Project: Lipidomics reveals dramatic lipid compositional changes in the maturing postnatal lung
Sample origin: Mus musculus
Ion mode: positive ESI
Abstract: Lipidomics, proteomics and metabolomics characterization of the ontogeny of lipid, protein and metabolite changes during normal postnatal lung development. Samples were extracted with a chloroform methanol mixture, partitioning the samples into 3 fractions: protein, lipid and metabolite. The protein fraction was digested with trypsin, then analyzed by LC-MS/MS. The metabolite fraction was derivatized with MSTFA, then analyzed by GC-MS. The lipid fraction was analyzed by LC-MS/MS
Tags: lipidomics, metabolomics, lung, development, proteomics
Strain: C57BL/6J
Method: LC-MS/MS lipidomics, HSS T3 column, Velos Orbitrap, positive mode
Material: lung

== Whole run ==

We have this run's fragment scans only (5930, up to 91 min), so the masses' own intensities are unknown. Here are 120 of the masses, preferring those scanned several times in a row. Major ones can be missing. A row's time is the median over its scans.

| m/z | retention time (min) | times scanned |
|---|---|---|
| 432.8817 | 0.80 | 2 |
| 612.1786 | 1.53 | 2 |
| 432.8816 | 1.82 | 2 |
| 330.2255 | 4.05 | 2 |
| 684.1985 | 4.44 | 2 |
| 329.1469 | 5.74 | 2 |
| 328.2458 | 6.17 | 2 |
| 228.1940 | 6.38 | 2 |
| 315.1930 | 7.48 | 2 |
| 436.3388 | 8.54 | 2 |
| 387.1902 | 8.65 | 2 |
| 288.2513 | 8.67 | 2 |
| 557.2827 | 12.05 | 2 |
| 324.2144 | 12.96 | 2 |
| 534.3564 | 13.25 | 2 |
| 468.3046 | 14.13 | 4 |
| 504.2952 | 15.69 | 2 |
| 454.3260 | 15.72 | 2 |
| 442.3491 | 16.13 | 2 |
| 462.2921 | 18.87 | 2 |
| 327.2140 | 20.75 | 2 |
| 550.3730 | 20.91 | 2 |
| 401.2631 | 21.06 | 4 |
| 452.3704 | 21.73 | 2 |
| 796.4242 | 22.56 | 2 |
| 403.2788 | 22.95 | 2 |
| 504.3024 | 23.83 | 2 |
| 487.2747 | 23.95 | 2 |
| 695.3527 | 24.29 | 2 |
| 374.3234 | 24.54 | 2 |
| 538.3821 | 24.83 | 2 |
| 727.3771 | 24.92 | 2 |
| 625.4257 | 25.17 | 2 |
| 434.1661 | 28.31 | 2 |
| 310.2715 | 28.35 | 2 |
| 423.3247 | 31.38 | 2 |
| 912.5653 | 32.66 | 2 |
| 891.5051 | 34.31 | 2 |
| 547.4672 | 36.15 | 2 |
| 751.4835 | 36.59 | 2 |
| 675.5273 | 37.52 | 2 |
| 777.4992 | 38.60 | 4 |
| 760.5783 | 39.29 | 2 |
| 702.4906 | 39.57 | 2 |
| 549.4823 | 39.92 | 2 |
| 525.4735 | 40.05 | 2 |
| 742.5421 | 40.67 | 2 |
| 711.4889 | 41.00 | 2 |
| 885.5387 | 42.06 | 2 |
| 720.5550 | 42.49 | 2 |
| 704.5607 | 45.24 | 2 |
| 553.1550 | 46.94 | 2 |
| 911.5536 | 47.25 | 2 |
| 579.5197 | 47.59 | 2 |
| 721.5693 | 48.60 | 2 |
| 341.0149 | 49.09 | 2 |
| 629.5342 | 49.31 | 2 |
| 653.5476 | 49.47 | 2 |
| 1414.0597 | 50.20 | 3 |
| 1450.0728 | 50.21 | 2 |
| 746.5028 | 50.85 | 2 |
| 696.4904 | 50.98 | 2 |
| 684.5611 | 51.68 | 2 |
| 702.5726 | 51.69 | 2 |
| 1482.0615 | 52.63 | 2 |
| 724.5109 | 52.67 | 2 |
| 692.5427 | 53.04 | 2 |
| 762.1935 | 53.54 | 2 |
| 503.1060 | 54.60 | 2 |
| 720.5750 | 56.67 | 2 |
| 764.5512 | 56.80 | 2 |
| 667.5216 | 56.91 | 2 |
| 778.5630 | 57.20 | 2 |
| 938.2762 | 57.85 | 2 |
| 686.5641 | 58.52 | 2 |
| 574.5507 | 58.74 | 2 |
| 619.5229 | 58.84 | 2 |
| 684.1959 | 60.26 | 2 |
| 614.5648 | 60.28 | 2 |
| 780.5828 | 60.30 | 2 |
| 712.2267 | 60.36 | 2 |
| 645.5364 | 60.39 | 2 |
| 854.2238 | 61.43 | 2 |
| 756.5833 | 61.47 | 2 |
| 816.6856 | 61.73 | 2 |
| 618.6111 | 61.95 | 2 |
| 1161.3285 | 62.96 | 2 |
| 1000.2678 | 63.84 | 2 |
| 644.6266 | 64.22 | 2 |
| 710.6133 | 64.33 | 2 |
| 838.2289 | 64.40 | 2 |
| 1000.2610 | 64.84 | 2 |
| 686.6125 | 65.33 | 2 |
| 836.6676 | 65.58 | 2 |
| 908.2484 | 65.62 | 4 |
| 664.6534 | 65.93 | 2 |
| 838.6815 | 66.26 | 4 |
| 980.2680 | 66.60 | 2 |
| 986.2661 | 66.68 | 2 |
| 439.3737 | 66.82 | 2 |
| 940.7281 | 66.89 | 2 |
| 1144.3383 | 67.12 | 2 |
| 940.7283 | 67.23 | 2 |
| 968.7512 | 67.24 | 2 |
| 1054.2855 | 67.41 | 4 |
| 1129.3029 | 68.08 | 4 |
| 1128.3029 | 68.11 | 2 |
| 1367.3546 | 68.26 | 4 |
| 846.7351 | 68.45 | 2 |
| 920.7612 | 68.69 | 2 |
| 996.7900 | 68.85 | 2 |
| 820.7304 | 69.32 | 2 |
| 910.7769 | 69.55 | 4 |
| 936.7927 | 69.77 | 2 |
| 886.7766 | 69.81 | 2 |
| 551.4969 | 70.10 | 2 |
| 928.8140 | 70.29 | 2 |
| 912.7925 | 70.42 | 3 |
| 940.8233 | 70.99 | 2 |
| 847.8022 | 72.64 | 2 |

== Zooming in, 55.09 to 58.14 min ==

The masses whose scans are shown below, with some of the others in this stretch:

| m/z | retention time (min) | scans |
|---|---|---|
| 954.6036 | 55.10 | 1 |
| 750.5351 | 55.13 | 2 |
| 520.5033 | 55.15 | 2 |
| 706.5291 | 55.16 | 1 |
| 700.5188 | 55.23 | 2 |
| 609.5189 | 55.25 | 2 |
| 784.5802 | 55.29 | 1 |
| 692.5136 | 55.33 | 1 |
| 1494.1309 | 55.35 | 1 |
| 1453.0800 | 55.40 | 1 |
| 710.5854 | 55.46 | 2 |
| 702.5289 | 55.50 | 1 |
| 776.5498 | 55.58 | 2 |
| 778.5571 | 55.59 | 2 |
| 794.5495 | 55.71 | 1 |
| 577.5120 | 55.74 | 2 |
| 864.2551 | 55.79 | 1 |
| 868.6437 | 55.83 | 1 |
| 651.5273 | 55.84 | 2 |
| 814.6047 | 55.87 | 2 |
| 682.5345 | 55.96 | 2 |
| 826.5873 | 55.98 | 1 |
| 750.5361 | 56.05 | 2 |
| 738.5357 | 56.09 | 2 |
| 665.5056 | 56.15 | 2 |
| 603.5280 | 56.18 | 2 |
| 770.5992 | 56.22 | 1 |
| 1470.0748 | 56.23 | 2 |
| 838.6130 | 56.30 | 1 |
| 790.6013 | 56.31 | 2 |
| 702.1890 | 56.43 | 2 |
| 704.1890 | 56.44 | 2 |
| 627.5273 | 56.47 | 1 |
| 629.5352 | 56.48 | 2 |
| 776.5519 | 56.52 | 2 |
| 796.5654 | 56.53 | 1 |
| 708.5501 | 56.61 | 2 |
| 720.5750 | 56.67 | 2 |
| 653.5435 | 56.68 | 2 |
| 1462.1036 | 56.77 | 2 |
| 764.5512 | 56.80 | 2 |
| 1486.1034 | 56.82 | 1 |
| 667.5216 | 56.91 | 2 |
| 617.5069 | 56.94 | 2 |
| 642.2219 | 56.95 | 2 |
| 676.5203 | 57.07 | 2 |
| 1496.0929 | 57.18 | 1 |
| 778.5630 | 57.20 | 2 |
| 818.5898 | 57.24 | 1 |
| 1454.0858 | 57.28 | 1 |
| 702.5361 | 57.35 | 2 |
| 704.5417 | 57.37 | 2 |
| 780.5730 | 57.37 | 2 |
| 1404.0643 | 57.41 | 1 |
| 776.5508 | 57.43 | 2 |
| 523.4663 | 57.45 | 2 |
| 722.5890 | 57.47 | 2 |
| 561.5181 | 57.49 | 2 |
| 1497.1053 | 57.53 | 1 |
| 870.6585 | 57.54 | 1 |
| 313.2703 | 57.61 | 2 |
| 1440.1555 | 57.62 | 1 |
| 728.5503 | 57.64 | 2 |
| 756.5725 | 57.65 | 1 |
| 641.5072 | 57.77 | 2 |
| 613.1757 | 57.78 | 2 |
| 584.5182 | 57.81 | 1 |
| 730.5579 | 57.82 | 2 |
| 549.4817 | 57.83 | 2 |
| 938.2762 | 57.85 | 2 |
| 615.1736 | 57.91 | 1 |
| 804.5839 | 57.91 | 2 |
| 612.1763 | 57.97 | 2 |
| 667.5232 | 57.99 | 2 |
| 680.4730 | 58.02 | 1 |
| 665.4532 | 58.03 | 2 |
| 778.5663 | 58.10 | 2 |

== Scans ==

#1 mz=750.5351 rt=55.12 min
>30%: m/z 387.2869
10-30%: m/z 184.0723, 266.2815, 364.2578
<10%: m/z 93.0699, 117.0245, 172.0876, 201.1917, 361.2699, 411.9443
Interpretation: Ion formula C43H77NO7P+; adduct and structure open.
Annotated peaks: 387.2869 = C25H39O3+ | 364.2578 = C18H39NO4P+ | 361.2699 = C23H37O3+ | 266.2815 = C18H36N+ | 184.0723 = C5H15NO4P+ | 93.0699 = C7H9+

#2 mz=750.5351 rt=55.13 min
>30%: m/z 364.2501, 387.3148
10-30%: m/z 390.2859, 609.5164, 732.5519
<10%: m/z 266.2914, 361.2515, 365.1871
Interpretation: Ion formula probably C43H77NO7P+.
Annotated peaks: 361.2515 = C26H33O+

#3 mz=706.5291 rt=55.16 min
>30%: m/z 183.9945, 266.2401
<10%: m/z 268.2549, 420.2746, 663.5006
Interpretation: Ion formula probably C38H77NO8P+. A better scan would help confirm this.

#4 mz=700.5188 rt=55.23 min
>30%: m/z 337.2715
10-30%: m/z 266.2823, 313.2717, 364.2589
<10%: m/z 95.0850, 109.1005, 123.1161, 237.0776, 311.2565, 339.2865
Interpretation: Ion formula C39H75NO7P+; adduct and structure open.
Annotated peaks: 364.2589 = C18H39NO4P+ | 337.2715 = C21H37O3+ | 313.2717 = C19H37O3+ | 266.2823 = C18H36N+ | 109.1005 = C8H13+ | 95.0850 = C7H11+

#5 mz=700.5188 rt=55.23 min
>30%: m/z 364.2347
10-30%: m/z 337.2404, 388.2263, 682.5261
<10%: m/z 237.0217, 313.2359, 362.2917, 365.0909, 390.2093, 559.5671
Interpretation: Ion formula C39H75NO7P+; adduct and structure open. A better scan would help confirm this.

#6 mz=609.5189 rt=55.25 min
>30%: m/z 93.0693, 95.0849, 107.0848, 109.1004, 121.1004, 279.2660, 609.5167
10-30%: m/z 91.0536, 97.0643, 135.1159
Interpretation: Formula only (level 4): C41H68O3, [M+H]+.
Annotated peaks: 609.5167 = precursor | 279.2660 = C19H35O+ | 135.1159 = C10H15+ | 121.1004 = C9H13+ | 109.1004 = C8H13+ | 107.0848 = C8H11+ | 97.0643 = C6H9O+ | 95.0849 = C7H11+ | 93.0693 = C7H9+ | 91.0536 = C7H7+

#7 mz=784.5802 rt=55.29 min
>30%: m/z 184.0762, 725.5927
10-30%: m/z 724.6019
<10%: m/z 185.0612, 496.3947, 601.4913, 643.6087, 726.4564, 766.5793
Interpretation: Ion formula probably C44H83NO8P+.

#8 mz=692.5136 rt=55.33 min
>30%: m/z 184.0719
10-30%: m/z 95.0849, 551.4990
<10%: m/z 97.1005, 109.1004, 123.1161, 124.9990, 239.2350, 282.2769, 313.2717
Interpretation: Ion formula C37H75NO8P+; adduct and structure open.
Annotated peaks: 551.4990 = C35H67O4+ | 313.2717 = C19H37O3+ | 282.2769 = C18H36NO+ | 239.2350 = C16H31O+ | 184.0719 = C5H15NO4P+ | 124.9990 = C2H6O4P+ | 123.1161 = C9H15+ | 109.1004 = C8H13+ | 95.0849 = C7H11+

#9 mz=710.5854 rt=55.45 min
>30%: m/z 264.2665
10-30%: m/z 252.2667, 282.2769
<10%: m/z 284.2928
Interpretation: C42H80NO7+; most likely C42H81NO8 as [M+H-H2O]+. No structure assigned. Likely class: Sphingolipids.
Annotated peaks: 282.2769 = C18H36NO+ | 264.2665 = C18H34N+ | 252.2667 = C17H34N+

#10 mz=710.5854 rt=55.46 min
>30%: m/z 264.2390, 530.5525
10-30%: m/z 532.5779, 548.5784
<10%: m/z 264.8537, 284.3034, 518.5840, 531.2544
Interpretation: Ion formula C42H80NO7+; adduct and structure open. A better scan would help confirm this.

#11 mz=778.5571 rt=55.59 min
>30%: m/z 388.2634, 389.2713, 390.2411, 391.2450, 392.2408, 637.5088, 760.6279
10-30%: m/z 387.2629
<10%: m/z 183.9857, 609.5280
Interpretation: Ion formula probably C45H79NO7P+. What was isolated is the M+2 isotope of that ion.

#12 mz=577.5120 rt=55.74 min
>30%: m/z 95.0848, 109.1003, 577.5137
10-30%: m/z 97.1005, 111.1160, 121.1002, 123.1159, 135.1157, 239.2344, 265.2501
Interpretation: Ion formula C37H69O4+; adduct and structure open.
Annotated peaks: 577.5137 = precursor | 265.2501 = C18H33O+ | 239.2344 = C16H31O+ | 135.1157 = C10H15+ | 123.1159 = C9H15+ | 121.1002 = C9H13+ | 111.1160 = C8H15+ | 109.1003 = C8H13+ | 97.1005 = C7H13+ | 95.0848 = C7H11+

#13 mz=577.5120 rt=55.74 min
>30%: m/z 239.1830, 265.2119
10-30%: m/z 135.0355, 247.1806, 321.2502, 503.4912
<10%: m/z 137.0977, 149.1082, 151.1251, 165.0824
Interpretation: Ion formula C37H69O4+; adduct and structure open. A better scan would help confirm this. Some main peaks are unassigned, so the spectrum may be mixed.

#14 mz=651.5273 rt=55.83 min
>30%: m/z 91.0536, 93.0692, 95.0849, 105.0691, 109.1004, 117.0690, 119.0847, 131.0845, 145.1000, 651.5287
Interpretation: C43H71O4+; most likely C43H72O5 as [M+H-H2O]+. No structure assigned.
Annotated peaks: 651.5287 = precursor | 145.1000 = C11H13+ | 131.0845 = C10H11+ | 119.0847 = C9H11+ | 117.0690 = C9H9+ | 109.1004 = C8H13+ | 105.0691 = C8H9+ | 95.0849 = C7H11+ | 93.0692 = C7H9+ | 91.0536 = C7H7+

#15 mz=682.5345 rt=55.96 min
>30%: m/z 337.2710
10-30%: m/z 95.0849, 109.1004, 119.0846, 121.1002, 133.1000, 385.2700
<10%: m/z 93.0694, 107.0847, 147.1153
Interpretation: Ion formula probably C43H72NO5+.
Annotated peaks: 385.2700 = C25H37O3+ | 337.2710 = C21H37O3+ | 147.1153 = C11H15+ | 133.1000 = C10H13+ | 121.1002 = C9H13+ | 119.0846 = C9H11+ | 109.1004 = C8H13+ | 107.0847 = C8H11+ | 95.0849 = C7H11+ | 93.0694 = C7H9+

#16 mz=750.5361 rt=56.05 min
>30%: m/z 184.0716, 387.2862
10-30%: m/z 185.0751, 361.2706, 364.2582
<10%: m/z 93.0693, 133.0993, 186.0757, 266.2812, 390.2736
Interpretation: Ion formula C43H77NO7P+; adduct and structure open.
Annotated peaks: 390.2736 = C20H41NO4P+ | 387.2862 = C25H39O3+ | 364.2582 = C18H39NO4P+ | 361.2706 = C23H37O3+ | 184.0716 = C5H15NO4P+

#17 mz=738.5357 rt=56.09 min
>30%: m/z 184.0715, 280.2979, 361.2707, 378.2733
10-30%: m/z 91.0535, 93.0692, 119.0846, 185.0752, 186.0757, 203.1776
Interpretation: [M+H]+ of PC O-34:5, C42H76NO7P (rule-based lipid annotation). Only the total of carbons and double bonds is known.
Annotated peaks: 378.2733 = C19H41NO4P+ | 361.2707 = C23H37O3+ | 280.2979 = C19H38N+ | 203.1776 = C15H23+ | 186.0757 = C8H12NO4+ | 184.0715 = C5H15NO4P+ | 119.0846 = C9H11+ | 93.0692 = C7H9+ | 91.0535 = C7H7+

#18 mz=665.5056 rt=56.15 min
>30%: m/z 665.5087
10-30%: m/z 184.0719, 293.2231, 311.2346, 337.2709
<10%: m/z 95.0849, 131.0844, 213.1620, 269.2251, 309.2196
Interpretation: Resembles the [M+H]+ spectrum of DG 40:6 (m/z 669.5453); the precursor differs by -H4. Ion C43H69O5+, neutral C43H68O5. Treat the relationship as a lead only.
Annotated peaks: 665.5087 = precursor | 311.2346 = C22H31O+ | 293.2231 = C22H29+ | 269.2251 = C20H29+ | 213.1620 = C16H21+ | 131.0844 = C10H11+ | 95.0849 = C7H11+

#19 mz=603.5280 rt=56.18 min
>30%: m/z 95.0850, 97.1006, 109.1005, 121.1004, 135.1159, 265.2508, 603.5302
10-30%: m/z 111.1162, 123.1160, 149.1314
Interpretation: C39H71O4+; most likely C39H72O5 as [M+H-H2O]+. No structure assigned.
Annotated peaks: 603.5302 = precursor | 265.2508 = C18H33O+ | 149.1314 = C11H17+ | 135.1159 = C10H15+ | 123.1160 = C9H15+ | 121.1004 = C9H13+ | 111.1162 = C8H15+ | 109.1005 = C8H13+ | 97.1006 = C7H13+ | 95.0850 = C7H11+

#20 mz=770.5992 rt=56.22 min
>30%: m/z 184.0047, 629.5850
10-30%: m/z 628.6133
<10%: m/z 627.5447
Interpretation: Ion formula probably C44H85NO7P+.

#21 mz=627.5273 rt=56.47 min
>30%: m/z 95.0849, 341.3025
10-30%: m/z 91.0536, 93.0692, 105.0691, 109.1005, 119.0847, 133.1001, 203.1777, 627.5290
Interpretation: C41H71O4+; most likely C41H72O5 as [M+H-H2O]+. No structure assigned. Likely class: Glycerolipids.
Annotated peaks: 627.5290 = precursor | 341.3025 = C21H41O3+ | 203.1777 = C15H23+ | 133.1001 = C10H13+ | 119.0847 = C9H11+ | 109.1005 = C8H13+ | 105.0691 = C8H9+ | 95.0849 = C7H11+ | 93.0692 = C7H9+ | 91.0536 = C7H7+

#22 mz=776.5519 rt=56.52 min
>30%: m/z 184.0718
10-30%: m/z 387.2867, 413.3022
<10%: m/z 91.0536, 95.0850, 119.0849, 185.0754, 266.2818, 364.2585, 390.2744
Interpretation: Ion formula C45H79NO7P+; adduct and structure open.
Annotated peaks: 413.3022 = C27H41O3+ | 387.2867 = C25H39O3+ | 364.2585 = C18H39NO4P+ | 266.2818 = C18H36N+ | 184.0718 = C5H15NO4P+

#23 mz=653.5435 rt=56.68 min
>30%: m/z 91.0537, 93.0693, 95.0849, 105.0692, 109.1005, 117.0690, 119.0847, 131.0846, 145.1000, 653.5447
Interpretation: Ion formula C43H73O4+; adduct and structure open.
Annotated peaks: 653.5447 = precursor | 145.1000 = C11H13+ | 131.0846 = C10H11+ | 119.0847 = C9H11+ | 117.0690 = C9H9+ | 109.1005 = C8H13+ | 105.0692 = C8H9+ | 95.0849 = C7H11+ | 93.0693 = C7H9+ | 91.0537 = C7H7+

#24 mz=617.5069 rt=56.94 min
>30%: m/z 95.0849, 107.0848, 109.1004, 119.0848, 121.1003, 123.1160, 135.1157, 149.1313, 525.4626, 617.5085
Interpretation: Ion formula probably C39H69O5+.
Annotated peaks: 617.5085 = precursor | 525.4626 = C36H61O2+ (loss of C3H8O3) | 149.1313 = C11H17+ | 135.1157 = C10H15+ | 123.1160 = C9H15+ | 121.1003 = C9H13+ | 119.0848 = C9H11+ | 109.1004 = C8H13+ | 107.0848 = C8H11+ | 95.0849 = C7H11+

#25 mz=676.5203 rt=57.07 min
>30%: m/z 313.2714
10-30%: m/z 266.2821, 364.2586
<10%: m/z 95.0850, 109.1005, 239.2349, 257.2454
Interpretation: C37H75NO7P+; most likely C37H74NO7P as [M+H]+. No structure assigned. Likely class: Glycerophospholipids.
Annotated peaks: 364.2586 = C18H39NO4P+ | 313.2714 = C19H37O3+ | 266.2821 = C18H36N+ | 257.2454 = C16H33O2+ | 95.0850 = C7H11+

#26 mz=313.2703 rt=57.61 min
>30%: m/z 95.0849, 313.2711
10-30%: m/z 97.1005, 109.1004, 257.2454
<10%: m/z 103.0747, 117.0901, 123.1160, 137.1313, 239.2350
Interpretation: Likely the lipid MG 16:0 (C19H38O4, [M+H-H2O]+).
Annotated peaks: 313.2711 = precursor | 257.2454 = C16H33O2+ (loss of C3H4O) | 239.2350 = C16H31O+ (loss of C3H6O2) | 137.1313 = C10H17+ | 123.1160 = C9H15+ | 117.0901 = C6H13O2+ | 109.1004 = C8H13+ | 103.0747 = C5H11O2+ | 97.1005 = C7H13+ | 95.0849 = C7H11+

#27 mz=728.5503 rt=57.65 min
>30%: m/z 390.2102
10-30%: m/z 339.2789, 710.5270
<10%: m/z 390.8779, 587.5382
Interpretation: Ion formula C41H79NO7P+; adduct and structure open. A better scan would help confirm this.

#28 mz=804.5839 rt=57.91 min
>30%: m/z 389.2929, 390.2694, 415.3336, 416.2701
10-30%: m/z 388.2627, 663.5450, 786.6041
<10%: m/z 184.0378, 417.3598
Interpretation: Ion formula C47H83NO7P+; adduct and structure open. A better scan would help confirm this.
Annotated peaks: 663.5450 = C41H76O4P+ | 415.3336 = C31H43+ | 388.2627 = C27H34NO+

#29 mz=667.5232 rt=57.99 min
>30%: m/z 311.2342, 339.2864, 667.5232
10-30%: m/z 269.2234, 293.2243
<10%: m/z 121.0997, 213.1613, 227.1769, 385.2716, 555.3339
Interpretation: C43H71O5+; most likely C43H70O5 as [M+H]+. No structure assigned.
Annotated peaks: 667.5232 = precursor | 385.2716 = C25H37O3+ | 339.2864 = C21H39O3+ | 311.2342 = C22H31O+ | 293.2243 = C22H29+ | 269.2234 = C20H29+ | 227.1769 = C17H23+ | 121.0997 = C9H13+

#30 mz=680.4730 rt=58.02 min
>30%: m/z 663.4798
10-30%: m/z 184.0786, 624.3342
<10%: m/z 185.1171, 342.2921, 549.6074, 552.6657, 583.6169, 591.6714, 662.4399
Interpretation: Ion formula probably C42H67NO4P+. Another ion of the same compound would help confirm this.

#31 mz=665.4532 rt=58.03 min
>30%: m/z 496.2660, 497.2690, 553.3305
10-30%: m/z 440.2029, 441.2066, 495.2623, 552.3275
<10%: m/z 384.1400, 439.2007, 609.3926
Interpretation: Ion formula probably C42H64O4P+. What was isolated is the M+2 isotope of that ion.

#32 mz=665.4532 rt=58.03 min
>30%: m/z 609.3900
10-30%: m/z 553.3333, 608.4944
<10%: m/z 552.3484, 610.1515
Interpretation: Ion formula probably C42H64O4P+. What was isolated is the M+2 isotope of that ion.

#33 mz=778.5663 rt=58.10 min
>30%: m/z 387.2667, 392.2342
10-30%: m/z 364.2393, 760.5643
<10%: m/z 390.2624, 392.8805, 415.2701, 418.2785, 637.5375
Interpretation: Ion formula C45H81NO7P+; adduct and structure open. A better scan would help confirm this.
Annotated peaks: 387.2667 = C28H35O+

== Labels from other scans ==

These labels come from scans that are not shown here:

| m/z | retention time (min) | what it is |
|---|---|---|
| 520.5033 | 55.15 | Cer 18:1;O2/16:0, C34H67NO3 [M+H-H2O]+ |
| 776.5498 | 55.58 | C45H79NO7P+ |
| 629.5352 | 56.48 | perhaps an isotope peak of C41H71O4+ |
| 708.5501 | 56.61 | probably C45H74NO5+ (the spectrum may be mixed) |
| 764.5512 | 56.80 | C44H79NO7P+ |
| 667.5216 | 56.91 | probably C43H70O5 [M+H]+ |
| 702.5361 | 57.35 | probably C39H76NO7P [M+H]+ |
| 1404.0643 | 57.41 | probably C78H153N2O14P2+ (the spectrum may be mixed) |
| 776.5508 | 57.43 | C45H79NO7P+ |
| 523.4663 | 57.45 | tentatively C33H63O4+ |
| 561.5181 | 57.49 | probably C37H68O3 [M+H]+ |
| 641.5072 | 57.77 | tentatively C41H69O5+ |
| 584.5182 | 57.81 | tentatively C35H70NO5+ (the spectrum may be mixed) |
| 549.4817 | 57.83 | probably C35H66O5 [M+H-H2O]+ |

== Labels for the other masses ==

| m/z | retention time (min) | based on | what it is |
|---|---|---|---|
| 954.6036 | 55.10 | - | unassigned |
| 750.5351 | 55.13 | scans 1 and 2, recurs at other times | C43H77NO7P+ (perhaps background, or a peak's tail) |
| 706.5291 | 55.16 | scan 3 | tentatively C38H77NO8P+ |
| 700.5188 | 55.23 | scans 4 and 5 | C39H75NO7P+ |
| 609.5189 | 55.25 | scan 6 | probably C41H68O3 [M+H]+ |
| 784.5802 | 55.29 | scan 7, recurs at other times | tentatively C44H83NO8P+ (perhaps background, or a peak's tail) |
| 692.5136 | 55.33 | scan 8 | C37H75NO8P+ |
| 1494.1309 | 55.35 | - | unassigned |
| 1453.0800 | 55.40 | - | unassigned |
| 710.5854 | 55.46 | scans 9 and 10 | probably C42H81NO8 [M+H-H2O]+ |
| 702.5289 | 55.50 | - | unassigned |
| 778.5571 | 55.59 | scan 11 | perhaps an isotope peak of C45H79NO7P+ |
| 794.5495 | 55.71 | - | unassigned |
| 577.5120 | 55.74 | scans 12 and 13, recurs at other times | C37H69O4+ (perhaps background, or a peak's tail) |
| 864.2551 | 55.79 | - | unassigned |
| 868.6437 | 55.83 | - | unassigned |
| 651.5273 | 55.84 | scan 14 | probably C43H72O5 [M+H-H2O]+ |
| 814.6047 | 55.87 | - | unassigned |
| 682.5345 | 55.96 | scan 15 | tentatively C43H72NO5+ |
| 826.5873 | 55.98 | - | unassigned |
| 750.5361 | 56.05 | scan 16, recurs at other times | C43H77NO7P+ (perhaps background, or a peak's tail) |
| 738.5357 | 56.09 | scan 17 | PC O-34:5, C42H76NO7P [M+H]+ |
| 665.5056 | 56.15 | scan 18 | probably C43H68O5 [M+H]+ |
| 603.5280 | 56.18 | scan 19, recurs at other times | probably C39H72O5 [M+H-H2O]+ (perhaps background, or a peak's tail) |
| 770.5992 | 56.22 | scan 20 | tentatively C44H85NO7P+ |
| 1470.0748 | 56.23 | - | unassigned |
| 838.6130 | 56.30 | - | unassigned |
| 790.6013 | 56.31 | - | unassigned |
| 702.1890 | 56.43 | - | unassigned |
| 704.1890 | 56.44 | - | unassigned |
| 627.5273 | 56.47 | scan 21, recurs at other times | probably C41H72O5 [M+H-H2O]+ (perhaps background, or a peak's tail) |
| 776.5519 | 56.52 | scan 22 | C45H79NO7P+ |
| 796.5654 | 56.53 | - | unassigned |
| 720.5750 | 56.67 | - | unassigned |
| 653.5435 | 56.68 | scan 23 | C43H73O4+ |
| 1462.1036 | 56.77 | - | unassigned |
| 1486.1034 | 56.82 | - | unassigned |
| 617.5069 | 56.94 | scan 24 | tentatively C39H69O5+ |
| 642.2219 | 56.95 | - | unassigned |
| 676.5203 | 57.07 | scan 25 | probably C37H74NO7P [M+H]+ |
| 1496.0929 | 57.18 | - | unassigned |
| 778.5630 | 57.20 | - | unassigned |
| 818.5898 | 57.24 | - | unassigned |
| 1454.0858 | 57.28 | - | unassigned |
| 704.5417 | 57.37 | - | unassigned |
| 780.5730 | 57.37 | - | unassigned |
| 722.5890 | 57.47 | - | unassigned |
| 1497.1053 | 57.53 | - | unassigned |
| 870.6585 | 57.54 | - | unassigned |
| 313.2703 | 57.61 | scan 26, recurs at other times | likely MG 16:0, C19H38O4 [M+H-H2O]+ (perhaps background, or a peak's tail) |
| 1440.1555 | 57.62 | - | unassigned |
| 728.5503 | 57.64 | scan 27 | probably C41H79NO7P+ |
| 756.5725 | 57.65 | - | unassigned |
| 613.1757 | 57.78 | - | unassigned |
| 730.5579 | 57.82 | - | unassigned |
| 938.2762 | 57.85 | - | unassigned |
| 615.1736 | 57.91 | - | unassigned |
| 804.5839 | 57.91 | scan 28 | probably C47H83NO7P+ |
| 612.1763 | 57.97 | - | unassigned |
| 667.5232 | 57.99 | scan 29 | probably C43H70O5 [M+H]+ |
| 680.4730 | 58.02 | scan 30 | tentatively C42H67NO4P+ |
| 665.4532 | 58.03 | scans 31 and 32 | perhaps an isotope peak of C42H64O4P+ |
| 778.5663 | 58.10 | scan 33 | probably C45H81NO7P+ |